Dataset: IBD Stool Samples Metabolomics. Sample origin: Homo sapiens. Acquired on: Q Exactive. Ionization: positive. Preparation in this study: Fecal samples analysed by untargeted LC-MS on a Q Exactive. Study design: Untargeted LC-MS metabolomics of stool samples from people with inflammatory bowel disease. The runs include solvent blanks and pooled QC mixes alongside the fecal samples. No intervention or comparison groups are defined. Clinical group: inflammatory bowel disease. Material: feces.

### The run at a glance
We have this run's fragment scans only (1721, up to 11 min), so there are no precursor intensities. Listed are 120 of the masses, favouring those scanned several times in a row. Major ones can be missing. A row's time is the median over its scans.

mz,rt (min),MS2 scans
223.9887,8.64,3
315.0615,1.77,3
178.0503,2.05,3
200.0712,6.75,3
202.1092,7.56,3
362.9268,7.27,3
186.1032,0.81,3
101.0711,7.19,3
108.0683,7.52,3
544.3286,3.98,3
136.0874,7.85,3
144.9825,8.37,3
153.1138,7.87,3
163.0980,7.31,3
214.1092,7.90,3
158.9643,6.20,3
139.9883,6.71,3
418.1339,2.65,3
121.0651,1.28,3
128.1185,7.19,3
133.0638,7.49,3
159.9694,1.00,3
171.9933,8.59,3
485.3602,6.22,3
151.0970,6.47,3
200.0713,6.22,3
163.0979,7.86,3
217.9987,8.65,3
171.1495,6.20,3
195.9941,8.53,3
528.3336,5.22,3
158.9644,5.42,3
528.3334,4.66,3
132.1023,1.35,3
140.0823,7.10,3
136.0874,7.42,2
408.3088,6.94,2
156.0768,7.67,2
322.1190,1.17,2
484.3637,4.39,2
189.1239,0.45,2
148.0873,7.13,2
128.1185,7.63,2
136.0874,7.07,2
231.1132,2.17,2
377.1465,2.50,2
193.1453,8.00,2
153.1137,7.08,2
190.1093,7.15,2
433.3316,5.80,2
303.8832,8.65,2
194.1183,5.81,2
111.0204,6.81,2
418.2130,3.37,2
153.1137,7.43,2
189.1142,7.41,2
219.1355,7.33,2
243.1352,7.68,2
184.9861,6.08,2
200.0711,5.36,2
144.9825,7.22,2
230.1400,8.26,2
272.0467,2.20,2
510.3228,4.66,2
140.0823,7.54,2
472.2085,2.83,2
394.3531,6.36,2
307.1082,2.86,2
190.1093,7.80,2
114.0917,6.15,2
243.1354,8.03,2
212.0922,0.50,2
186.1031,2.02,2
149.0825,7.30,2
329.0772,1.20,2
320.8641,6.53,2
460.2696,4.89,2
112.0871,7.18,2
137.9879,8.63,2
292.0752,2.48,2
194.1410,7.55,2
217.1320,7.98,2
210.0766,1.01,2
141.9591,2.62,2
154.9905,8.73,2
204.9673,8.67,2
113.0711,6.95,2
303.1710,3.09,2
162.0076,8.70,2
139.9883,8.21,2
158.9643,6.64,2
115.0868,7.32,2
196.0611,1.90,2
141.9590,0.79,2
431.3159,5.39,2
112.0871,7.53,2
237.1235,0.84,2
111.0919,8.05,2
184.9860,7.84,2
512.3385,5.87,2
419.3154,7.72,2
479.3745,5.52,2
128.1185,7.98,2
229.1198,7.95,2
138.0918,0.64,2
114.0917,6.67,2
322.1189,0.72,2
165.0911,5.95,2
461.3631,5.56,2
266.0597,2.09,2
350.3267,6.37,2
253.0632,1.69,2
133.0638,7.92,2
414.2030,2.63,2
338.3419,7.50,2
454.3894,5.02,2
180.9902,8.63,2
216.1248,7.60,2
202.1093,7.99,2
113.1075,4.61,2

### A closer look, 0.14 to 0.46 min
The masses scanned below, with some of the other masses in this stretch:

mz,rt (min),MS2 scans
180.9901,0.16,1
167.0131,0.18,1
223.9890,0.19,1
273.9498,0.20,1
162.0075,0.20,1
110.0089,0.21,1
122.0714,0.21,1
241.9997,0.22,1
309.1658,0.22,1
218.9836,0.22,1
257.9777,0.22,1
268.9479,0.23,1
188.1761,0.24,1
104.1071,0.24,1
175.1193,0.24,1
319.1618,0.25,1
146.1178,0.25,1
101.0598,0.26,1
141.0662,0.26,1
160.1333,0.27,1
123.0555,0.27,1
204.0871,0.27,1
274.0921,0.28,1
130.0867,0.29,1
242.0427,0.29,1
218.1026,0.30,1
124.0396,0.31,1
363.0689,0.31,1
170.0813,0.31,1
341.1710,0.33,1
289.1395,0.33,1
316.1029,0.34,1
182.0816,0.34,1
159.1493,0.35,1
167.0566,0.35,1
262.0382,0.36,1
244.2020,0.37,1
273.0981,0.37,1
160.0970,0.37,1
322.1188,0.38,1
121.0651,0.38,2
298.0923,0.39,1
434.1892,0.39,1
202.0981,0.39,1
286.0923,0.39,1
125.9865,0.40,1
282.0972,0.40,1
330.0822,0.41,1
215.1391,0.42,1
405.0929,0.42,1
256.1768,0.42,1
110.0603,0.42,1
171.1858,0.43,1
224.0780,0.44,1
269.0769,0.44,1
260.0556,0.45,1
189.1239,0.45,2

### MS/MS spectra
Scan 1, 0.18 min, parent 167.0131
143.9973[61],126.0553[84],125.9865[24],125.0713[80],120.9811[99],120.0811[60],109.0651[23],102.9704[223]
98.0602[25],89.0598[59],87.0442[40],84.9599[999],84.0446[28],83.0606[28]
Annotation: Likely calcium adduct ion: CaC5H7N2O2+.

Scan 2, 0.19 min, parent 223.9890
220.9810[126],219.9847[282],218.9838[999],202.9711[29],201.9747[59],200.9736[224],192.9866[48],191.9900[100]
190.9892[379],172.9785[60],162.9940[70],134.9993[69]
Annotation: Likely metal adduct ion.

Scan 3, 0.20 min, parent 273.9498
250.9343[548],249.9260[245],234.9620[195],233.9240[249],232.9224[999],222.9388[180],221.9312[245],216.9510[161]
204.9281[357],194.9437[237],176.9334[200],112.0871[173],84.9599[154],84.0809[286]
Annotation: Likely inorganic or metal-containing ion.

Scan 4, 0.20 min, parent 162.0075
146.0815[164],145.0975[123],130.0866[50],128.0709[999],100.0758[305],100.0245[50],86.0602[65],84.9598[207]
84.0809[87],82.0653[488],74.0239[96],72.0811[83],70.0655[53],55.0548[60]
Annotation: Likely inorganic or metal-containing ion. This scan alone may not settle the call.

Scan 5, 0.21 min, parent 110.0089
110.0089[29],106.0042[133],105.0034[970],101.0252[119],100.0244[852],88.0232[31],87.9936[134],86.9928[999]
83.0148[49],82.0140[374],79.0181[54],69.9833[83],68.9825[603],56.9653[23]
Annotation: Likely magnesium adduct ion: MgC3H4NO2+.

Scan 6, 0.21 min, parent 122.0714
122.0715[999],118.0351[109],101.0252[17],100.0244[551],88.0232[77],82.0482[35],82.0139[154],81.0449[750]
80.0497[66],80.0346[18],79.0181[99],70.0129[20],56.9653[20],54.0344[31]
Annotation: Ion formula C6H8N3+; adduct and structure open.

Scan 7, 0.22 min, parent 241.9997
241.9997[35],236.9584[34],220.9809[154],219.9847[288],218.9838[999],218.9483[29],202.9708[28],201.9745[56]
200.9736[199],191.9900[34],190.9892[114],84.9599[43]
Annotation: Likely inorganic or metal-containing ion.

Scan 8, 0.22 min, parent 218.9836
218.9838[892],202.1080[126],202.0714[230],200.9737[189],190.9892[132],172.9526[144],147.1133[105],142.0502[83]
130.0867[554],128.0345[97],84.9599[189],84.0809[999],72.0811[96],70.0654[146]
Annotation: Ion formula probably C7H4N2NaO3S+. This spectrum alone may not be enough to confirm it. Much of the strong signal is not assigned to this ion.

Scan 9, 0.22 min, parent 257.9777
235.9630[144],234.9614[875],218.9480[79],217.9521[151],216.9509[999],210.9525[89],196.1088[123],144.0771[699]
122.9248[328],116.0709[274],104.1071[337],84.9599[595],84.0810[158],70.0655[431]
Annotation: Likely inorganic or metal-containing ion.

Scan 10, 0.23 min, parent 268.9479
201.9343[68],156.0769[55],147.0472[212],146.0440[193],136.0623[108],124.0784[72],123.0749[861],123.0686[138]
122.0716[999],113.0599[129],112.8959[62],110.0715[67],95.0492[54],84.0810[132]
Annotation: Likely inorganic or metal-containing ion. This scan alone may not settle the call.

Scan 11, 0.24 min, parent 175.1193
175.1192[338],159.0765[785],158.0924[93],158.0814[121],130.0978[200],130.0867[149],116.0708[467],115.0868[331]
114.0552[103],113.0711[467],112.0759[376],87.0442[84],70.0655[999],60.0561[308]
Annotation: [M+H]+ of C6H14N4O2, probably Arginine, NC(N)=NCCCC(N)C(=O)O.
Assigned peaks:
- m/z 70.0655 C4H8N+
- m/z 87.0442 C4H7O2+ (loss of C2H8N4)
- m/z 113.0711 C5H9N2O+ (loss of CH6N2O)
- m/z 114.0552 C5H8NO2+ (loss of CH7N3)
- m/z 115.0868 C5H11N2O+ (loss of CH4N2O)
- m/z 116.0708 C5H10NO2+ (piece *CCCC(N)C(=O)O)
- m/z 130.0978 C5H12N3O+ (loss of CH3NO)
- m/z 158.0924 C6H12N3O2+ (loss of NH3)
- m/z 175.1192 precursor
Candidates for C6H14N4O2 [M+H]+, with the chance of each:
- Arginine, NC(N)=NCCCC(N)C(=O)O: 89%
- something else: 11%

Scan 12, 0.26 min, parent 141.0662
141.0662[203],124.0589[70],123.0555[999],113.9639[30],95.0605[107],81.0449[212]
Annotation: Tentatively imidazole propionate, O=C(O)CCc1c[nH]cn1 (C6H8N2O2, [M+H]+).
Assigned peaks:
- m/z 81.0449 C4H5N2+ (loss of C2H4O2)
- m/z 95.0605 C5H7N2+ (loss of CH2O2)
- m/z 123.0555 C6H7N2O+ (loss of H2O)
- m/z 141.0662 precursor
Candidates for C6H8N2O2 [M+H]+, with the chance of each:
- imidazole propionate, O=C(O)CCc1c[nH]cn1: 53%
- 2-(1,2-dihydropyrazin-2-yl)acetic acid, O=C(O)CC1C=NC=CN1: 5%
- something else: 42%

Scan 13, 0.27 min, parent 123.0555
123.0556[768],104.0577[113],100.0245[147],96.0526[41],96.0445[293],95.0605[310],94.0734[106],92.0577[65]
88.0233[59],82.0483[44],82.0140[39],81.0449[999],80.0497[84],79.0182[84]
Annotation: Elutes with scan 12, and together they fit one molecule, C6H8N2O2, as [M+H]+ there and [M+H-H2O]+ here. The ion is then C6H7N2O+.
Assigned peaks:
- m/z 79.0182 C5H3O+ (loss of CH4N2)
- m/z 80.0497 C5H6N+ (loss of HNCO)
- m/z 81.0449 C4H5N2+ (loss of C2H2O)
- m/z 95.0605 C5H7N2+ (loss of CO)
- m/z 96.0445 C5H6NO+ (loss of HCN)
- m/z 123.0556 precursor
Candidates, with the chance of each:
- 2-Acetylpyrazine, CC(=O)c1cnccn1 as [M+H]+: 40%
- imidazole propionate, O=C(O)CCc1c[nH]cn1 as [M+H-H2O]+: 7%
- something else: 53%

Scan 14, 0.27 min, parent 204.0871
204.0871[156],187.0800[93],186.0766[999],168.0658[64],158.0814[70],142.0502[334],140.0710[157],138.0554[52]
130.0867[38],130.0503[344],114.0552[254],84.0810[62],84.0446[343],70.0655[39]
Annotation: Likely formula C8H13NO5 ([M+H]+, ion C8H14NO5+).
Assigned peaks:
- m/z 84.0446 C4H6NO+
- m/z 84.0810 C5H10N+
- m/z 114.0552 C5H8NO2+ (loss of C3H6O3)
- m/z 130.0503 C5H8NO3+ (loss of C3H6O2)
- m/z 138.0554 C7H8NO2+
- m/z 140.0710 C7H10NO2+ (loss of CH2O2 + H2O)
- m/z 142.0502 C6H8NO3+ (loss of C2H6O2)
- m/z 158.0814 C7H12NO3+ (loss of CH2O2)
- m/z 168.0658 C8H10NO3+ (loss of 2 H2O)
- m/z 186.0766 C8H12NO4+ (loss of H2O)
- m/z 204.0871 precursor

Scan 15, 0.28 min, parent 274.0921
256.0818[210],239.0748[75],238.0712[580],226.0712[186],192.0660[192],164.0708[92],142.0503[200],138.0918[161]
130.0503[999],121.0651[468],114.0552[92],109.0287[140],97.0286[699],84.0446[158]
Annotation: Ion formula C11H16NO7+; adduct and structure open.
Assigned peaks:
- m/z 84.0446 C4H6NO+
- m/z 97.0286 C5H5O2+
- m/z 109.0287 C6H5O2+
- m/z 114.0552 C5H8NO2+
- m/z 121.0651 C8H9O+
- m/z 130.0503 C5H8NO3+
- m/z 138.0918 C8H12NO+
- m/z 142.0503 C6H8NO3+
- m/z 164.0708 C9H10NO2+
- m/z 192.0660 C10H10NO3+
- m/z 226.0712 C10H12NO5+ (loss of CH4O2)
- m/z 238.0712 C11H12NO5+ (loss of 2 H2O)
- m/z 256.0818 C11H14NO6+ (loss of H2O)

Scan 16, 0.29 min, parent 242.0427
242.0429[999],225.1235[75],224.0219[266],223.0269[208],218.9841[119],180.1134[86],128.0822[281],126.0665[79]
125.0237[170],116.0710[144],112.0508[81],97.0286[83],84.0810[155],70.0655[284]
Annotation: Comes out with scan 14, and the two masses fit one molecule, C8H13NO5, as [M+H]+ there and [M+K]+ here. So this ion is probably C8H13KNO5+.

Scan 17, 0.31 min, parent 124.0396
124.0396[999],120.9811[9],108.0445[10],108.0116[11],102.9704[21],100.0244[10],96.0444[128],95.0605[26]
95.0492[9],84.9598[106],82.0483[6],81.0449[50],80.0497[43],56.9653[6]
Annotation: Tentatively nicotinic acid, O=C(O)c1cccnc1 (C6H5NO2, [M+H]+).

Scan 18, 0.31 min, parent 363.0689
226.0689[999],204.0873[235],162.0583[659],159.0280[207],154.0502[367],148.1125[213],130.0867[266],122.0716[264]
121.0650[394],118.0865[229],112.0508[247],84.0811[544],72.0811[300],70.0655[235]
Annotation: Fragments with one fitting formula: 154.0502 C7H8NO3+, 148.1125 C10H14N+, 130.0867 C6H12NO2+, 122.0716 C6H8N3+, 121.0650 C8H9O+, 118.0865 C5H12NO2+, 112.0508 C4H6N3O+, 84.0811 C5H10N+, 72.0811 C4H10N+, 70.0655 C4H8N+. Often a marker: 84.0811 (lysine or pipecolate immonium), 70.0655 (proline immonium); isomers are possible. No formula scored well. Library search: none.

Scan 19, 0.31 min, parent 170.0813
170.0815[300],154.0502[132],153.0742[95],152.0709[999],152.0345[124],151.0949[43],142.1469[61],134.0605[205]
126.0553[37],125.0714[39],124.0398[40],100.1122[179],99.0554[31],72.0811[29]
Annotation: Tentatively pyridoxine, Cc1ncc(CO)c(CO)c1O (C8H11NO3, [M+H]+).
Assigned peaks:
- m/z 134.0605 C8H8NO+ (loss of 2 H2O)
- m/z 152.0709 C8H10NO2+ (loss of H2O)
- m/z 154.0502 C7H8NO3+ (loss of CH4)
- m/z 170.0815 precursor
Candidates for C8H11NO3 [M+H]+, with the chance of each:
- pyridoxine, Cc1ncc(CO)c(CO)c1O: 67%
- something else: 33%

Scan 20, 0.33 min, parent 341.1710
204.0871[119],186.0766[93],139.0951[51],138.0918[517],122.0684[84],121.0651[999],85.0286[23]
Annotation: Ion formula probably C16H25N2O6+. This ion alone may not settle the call.
Assigned peaks:
- m/z 121.0651 C8H9O+
- m/z 138.0918 C8H12NO+
- m/z 186.0766 C8H12NO4+
- m/z 204.0871 C8H14NO5+

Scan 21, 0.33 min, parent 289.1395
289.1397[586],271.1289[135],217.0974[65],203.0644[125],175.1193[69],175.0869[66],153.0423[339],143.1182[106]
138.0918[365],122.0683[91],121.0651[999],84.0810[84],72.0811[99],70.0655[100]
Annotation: Likely formula C12H20N2O6 ([M+H]+, ion C12H21N2O6+). Class: Diazines. This scan alone may not settle the call.
Assigned peaks:
- m/z 70.0655 C4H8N+
- m/z 72.0811 C4H10N+
- m/z 84.0810 C5H10N+
- m/z 121.0651 C8H9O+
- m/z 138.0918 C8H12NO+
- m/z 143.1182 C7H15N2O+
- m/z 153.0423 C7H7NO3+•
- m/z 175.0869 C10H11N2O+
- m/z 217.0974 C12H13N2O2+
- m/z 271.1289 C12H19N2O5+ (loss of H2O)
- m/z 289.1397 precursor
Candidates for C12H20N2O6 [M+H]+, with the chance of each:
- 4-[6-(2,3,4-trihydroxybutyl)pyrazin-2-yl]butane-1,2,3-triol, OCC(O)C(O)Cc1cncc(CC(O)C(O)CO)n1: 10%
- 1-[5-(3,4-dihydroxybutyl)pyrazin-2-yl]butane-1,2,3,4-tetrol, OCC(O)CCc1cnc(C(O)C(O)C(O)CO)cn1: 7%
- 4-[5-(2,3,4-trihydroxybutyl)pyrazin-2-yl]butane-1,2,3-triol, OCC(O)C(O)Cc1cnc(CC(O)C(O)CO)cn1 (in silico): 5%
- 1-[5-(4,4-dihydroxybutyl)pyrazin-2-yl]butane-1,2,3,4-tetrol, OCC(O)C(O)C(O)c1cnc(CCCC(O)O)cn1: 3%
- something else: 75%

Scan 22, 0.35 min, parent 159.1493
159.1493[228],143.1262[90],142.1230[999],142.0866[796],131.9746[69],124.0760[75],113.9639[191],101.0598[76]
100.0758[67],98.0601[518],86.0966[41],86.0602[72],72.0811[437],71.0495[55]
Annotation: Likely formula C8H18N2O ([M+H]+, ion C8H19N2O+).

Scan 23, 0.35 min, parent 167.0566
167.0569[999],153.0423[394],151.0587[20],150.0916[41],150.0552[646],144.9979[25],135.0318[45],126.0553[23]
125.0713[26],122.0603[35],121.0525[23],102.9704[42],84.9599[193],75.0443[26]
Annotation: Ion formula C6H7N4O2+; adduct and structure open. This scan alone may not settle the call. Much of the strong signal is not assigned to this ion.

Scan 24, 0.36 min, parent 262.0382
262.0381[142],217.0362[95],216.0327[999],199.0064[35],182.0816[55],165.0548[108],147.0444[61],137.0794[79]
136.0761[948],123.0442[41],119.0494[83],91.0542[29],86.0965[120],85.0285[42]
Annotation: [M+H]+ of C9H11NO6S, probably tyrosine O-sulfate, NC(Cc1ccc(OS(=O)(=O)O)cc1)C(=O)O. Class: Carboxylic acids and derivatives.
Assigned peaks:
- m/z 85.0285 C4H5O2+
- m/z 119.0494 C8H7O+
- m/z 123.0442 C7H7O2+
- m/z 136.0761 C8H10NO+ tyrosine immonium
- m/z 165.0548 C9H9O3+ (loss of H3NO3S)
- m/z 182.0816 C9H12NO3+ (piece *Oc1ccc(CC(N)C(=O)O)cc1)
- m/z 216.0327 C8H10NO4S+ (loss of CH2O2)
- m/z 262.0381 precursor
Candidates for C9H11NO6S [M+H]+, with the chance of each:
- tyrosine O-sulfate, NC(Cc1ccc(OS(=O)(=O)O)cc1)C(=O)O: 76%
- something else: 24%

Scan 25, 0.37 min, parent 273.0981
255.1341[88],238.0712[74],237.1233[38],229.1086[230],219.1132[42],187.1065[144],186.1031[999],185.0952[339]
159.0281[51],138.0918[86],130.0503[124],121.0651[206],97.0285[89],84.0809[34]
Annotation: Mass differences fit CO2 to 229.1086. Fragments with one fitting formula: 138.0918 C8H12NO+, 130.0503 C5H8NO3+, 121.0651 C8H9O+, 97.0285 C5H5O2+. Formula candidates: C13H13N4O3+, score 0.35. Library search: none.

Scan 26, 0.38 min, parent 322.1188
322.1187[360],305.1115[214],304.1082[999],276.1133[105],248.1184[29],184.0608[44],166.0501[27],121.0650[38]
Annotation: Likely formula C18H15N3O3 ([M+H]+, ion C18H16N3O3+).
Assigned peaks:
- m/z 276.1133 C17H14N3O+ (loss of CH2O2)
- m/z 304.1082 C18H14N3O2+ (loss of H2O)
- m/z 322.1187 precursor

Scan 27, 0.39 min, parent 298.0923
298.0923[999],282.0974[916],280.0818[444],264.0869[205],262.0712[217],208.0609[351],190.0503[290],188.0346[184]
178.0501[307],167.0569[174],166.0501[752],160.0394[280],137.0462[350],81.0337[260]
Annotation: Ion formula probably C13H16NO7+.
Assigned peaks:
- m/z 81.0337 C5H5O+
- m/z 160.0394 C9H6NO2+
- m/z 166.0501 C8H8NO3+
- m/z 178.0501 C9H8NO3+
- m/z 188.0346 C10H6NO3+
- m/z 190.0503 C10H8NO3+
- m/z 208.0609 C10H10NO4+ (loss of C3H6O3)
- m/z 262.0712 C13H12NO5+ (loss of 2 H2O)
- m/z 280.0818 C13H14NO6+ (loss of H2O)
- m/z 298.0923 precursor

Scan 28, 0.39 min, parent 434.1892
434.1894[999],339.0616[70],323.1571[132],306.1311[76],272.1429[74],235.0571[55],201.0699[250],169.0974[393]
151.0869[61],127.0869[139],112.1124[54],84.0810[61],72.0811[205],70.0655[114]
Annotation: Likely formula C17H31N5O4S2 ([M+H]+, ion C17H32N5O4S2+). Class: Carboxylic acids and derivatives.
Assigned peaks:
- m/z 70.0655 C4H8N+
- m/z 72.0811 C4H10N+
- m/z 84.0810 C5H10N+
- m/z 112.1124 C7H14N+
- m/z 127.0869 C6H11N2O+
- m/z 151.0869 C8H11N2O+
- m/z 169.0974 C8H13N2O2+
- m/z 272.1429 C12H22N3O2S+
- m/z 306.1311 C12H24N3O2S2+
- m/z 323.1571 C12H27N4O2S2+
- m/z 434.1894 precursor

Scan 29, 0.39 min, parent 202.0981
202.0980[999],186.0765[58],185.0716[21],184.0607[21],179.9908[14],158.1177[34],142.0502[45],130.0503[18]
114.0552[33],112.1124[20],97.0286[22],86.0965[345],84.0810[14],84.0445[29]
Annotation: Formula candidates: C11H12N3O+, score 0.54. The first would be C11H11N3O as [M+H]+. If C11H12N3O+: peaks explained: 185.0716 C11H9N2O+, 84.0445 C4H6NO+. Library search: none.

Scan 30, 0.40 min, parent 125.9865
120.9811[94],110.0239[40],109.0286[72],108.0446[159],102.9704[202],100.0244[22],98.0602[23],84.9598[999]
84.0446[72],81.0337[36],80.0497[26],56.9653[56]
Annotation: Likely calcium adduct ion: CaC3H4NO2+.

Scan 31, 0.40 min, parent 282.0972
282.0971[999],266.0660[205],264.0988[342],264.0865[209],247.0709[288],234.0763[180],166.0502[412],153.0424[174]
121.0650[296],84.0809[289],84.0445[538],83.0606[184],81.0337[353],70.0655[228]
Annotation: Ion formula probably C13H16NO6+.
Assigned peaks:
- m/z 70.0655 C4H8N+
- m/z 81.0337 C5H5O+
- m/z 84.0445 C4H6NO+
- m/z 84.0809 C5H10N+
- m/z 121.0650 C8H9O+
- m/z 153.0424 C7H7NO3+•
- m/z 166.0502 C8H8NO3+
- m/z 234.0763 C12H12NO4+ (loss of CH4O2)
- m/z 264.0865 C13H14NO5+ (loss of H2O)
- m/z 266.0660 C12H12NO6+ (loss of CH4)
- m/z 282.0971 precursor

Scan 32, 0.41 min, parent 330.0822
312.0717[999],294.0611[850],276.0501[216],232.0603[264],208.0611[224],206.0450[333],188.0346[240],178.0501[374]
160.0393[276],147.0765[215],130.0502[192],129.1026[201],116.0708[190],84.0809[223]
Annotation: Ion formula C13H16NO9+; adduct and structure open.
Assigned peaks:
- m/z 84.0809 C5H10N+
- m/z 116.0708 C5H10NO2+
- m/z 130.0502 C5H8NO3+
- m/z 160.0393 C9H6NO2+
- m/z 178.0501 C9H8NO3+
- m/z 188.0346 C10H6NO3+
- m/z 206.0450 C10H8NO4+
- m/z 208.0611 C10H10NO4+
- m/z 232.0603 C12H10NO4+
- m/z 276.0501 C13H10NO6+ (loss of 3 H2O)
- m/z 294.0611 C13H12NO7+ (loss of 2 H2O)
- m/z 312.0717 C13H14NO8+ (loss of H2O)

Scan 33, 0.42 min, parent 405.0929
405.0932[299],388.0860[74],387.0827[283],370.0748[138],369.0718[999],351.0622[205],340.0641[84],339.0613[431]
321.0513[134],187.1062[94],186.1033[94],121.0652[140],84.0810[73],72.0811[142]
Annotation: Mass differences fit H2O to 387.0827, 2 H2O to 369.0718, 3 H2O to 351.0622. Formula candidates: C18H17N2O9+, score 0.80. The first would be C18H16N2O9 as [M+H]+. If C18H17N2O9+: fragment formulas: 387.0827 C18H15N2O8+, 369.0718 C18H13N2O7+, 351.0622 C18H11N2O6+, 339.0613 C17H11N2O6+, 321.0513 C17H9N2O5+, 121.0652 C8H9O+, 84.0810 C5H10N+, 72.0811 C4H10N+. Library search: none.

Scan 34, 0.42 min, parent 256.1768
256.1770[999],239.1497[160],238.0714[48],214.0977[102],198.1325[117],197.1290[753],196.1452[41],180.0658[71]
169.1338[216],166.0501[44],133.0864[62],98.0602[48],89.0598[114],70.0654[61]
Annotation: Likely formula C11H21N5O2 ([M+H]+, ion C11H22N5O2+). Class: Carboxylic acids and derivatives.
Assigned peaks:
- m/z 70.0654 C4H8N+
- m/z 98.0602 C5H8NO+
- m/z 169.1338 C9H17N2O+ (loss of C2H5N3O)
- m/z 196.1452 C10H18N3O+ (loss of CH4N2O)
- m/z 197.1290 C10H17N2O2+ (loss of CH5N3)
- m/z 256.1770 precursor
Candidates for C11H21N5O2 [M+H]+, with the chance of each:
- CC(C)C1NC(=O)C(CCCNC(=N)N)NC1=O (in silico): 18%
- something else: 82%

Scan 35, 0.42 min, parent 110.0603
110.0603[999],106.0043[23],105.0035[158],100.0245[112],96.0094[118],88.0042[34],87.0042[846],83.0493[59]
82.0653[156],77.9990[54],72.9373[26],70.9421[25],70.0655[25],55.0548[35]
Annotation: Ion formula probably C6H8NO+. This scan alone may not settle the call. Much of the strong signal is not assigned to this ion.

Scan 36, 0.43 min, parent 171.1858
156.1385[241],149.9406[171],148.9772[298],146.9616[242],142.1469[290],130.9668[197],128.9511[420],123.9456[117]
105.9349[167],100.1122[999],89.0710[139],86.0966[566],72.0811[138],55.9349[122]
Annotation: Ion formula probably C10H23N2+.

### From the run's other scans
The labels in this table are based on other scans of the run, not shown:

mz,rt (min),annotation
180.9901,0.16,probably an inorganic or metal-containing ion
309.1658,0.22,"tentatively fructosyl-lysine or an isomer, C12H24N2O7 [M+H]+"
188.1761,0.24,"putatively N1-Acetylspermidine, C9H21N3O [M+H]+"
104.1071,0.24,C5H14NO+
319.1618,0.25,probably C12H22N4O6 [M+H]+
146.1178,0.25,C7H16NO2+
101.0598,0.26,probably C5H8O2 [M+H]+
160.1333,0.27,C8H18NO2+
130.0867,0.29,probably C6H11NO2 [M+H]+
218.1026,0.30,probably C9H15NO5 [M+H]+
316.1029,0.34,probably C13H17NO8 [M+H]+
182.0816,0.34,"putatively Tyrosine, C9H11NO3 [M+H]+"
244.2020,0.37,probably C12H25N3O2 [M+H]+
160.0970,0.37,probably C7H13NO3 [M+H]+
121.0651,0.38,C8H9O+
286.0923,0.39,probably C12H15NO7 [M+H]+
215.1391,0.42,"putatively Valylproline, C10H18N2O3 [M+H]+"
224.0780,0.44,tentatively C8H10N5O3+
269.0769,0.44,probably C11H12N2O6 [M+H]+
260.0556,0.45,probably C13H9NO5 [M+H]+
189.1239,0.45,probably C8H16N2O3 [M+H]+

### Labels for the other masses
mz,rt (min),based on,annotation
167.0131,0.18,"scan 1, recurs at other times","probably a calcium adduct ion (perhaps background, or a peak's tail)"
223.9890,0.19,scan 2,probably a metal adduct ion
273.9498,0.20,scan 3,probably an inorganic or metal-containing ion
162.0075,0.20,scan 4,probably an inorganic or metal-containing ion
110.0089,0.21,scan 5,probably a magnesium adduct ion
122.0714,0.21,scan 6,probably C6H8N3+
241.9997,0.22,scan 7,probably an inorganic or metal-containing ion
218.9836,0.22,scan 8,tentatively C7H4N2NaO3S+ (the spectrum may be mixed)
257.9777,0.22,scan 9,probably an inorganic or metal-containing ion
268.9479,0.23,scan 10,probably an inorganic or metal-containing ion
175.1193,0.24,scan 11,"likely Arginine, C6H14N4O2 [M+H]+"
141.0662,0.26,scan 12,"tentatively imidazole propionate, C6H8N2O2 [M+H]+"
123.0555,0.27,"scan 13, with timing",probably [M+H-H2O]+ of the molecule that gives 141.0662 (tentatively imidazole propionate)
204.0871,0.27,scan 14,probably C8H13NO5 [M+H]+
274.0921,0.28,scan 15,C11H16NO7+
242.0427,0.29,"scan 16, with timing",probably [M+K]+ of the molecule that gives 204.0871 (C8H13NO5)
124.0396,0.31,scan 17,"tentatively nicotinic acid, C6H5NO2 [M+H]+"
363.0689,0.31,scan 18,no label
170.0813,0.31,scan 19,"tentatively pyridoxine, C8H11NO3 [M+H]+"
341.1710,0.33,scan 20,tentatively C16H25N2O6+
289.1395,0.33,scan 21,probably C12H20N2O6 [M+H]+
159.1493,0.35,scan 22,probably C8H18N2O [M+H]+
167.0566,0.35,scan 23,probably C6H7N4O2+ (the spectrum may be mixed)
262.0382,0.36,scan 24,"likely tyrosine O-sulfate, C9H11NO6S [M+H]+"
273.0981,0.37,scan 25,no label
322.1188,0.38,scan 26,probably C18H15N3O3 [M+H]+
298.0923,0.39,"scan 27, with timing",probably [M+H-H2O]+ of the molecule that gives 316.1029 (C13H17NO8)
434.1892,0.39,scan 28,probably C17H31N5O4S2 [M+H]+
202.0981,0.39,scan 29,no label
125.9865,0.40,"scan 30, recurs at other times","probably a calcium adduct ion (perhaps background, or a peak's tail)"
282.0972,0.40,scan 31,tentatively C13H16NO6+
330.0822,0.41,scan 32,C13H16NO9+
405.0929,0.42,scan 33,no label
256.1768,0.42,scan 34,probably C11H21N5O2 [M+H]+
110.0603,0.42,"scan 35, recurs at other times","tentatively C6H8NO+ (the spectrum may be mixed) (perhaps background, or a peak's tail)"
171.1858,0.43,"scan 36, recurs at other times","tentatively C10H23N2+ (perhaps background, or a peak's tail)"

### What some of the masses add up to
- At 0.26 min, 2 masses probably come from one molecule, tentatively imidazole propionate (C6H8N2O2): 141.0662 [M+H]+ and 123.0555 [M+H-H2O]+.
- At 0.27 min, 2 masses probably come from one molecule, C8H13NO5: 204.0871 [M+H]+ and 242.0427 [M+K]+.
- At 0.34 min, 2 masses probably come from one molecule, C13H17NO8: 316.1029 [M+H]+ and 298.0923 [M+H-H2O]+.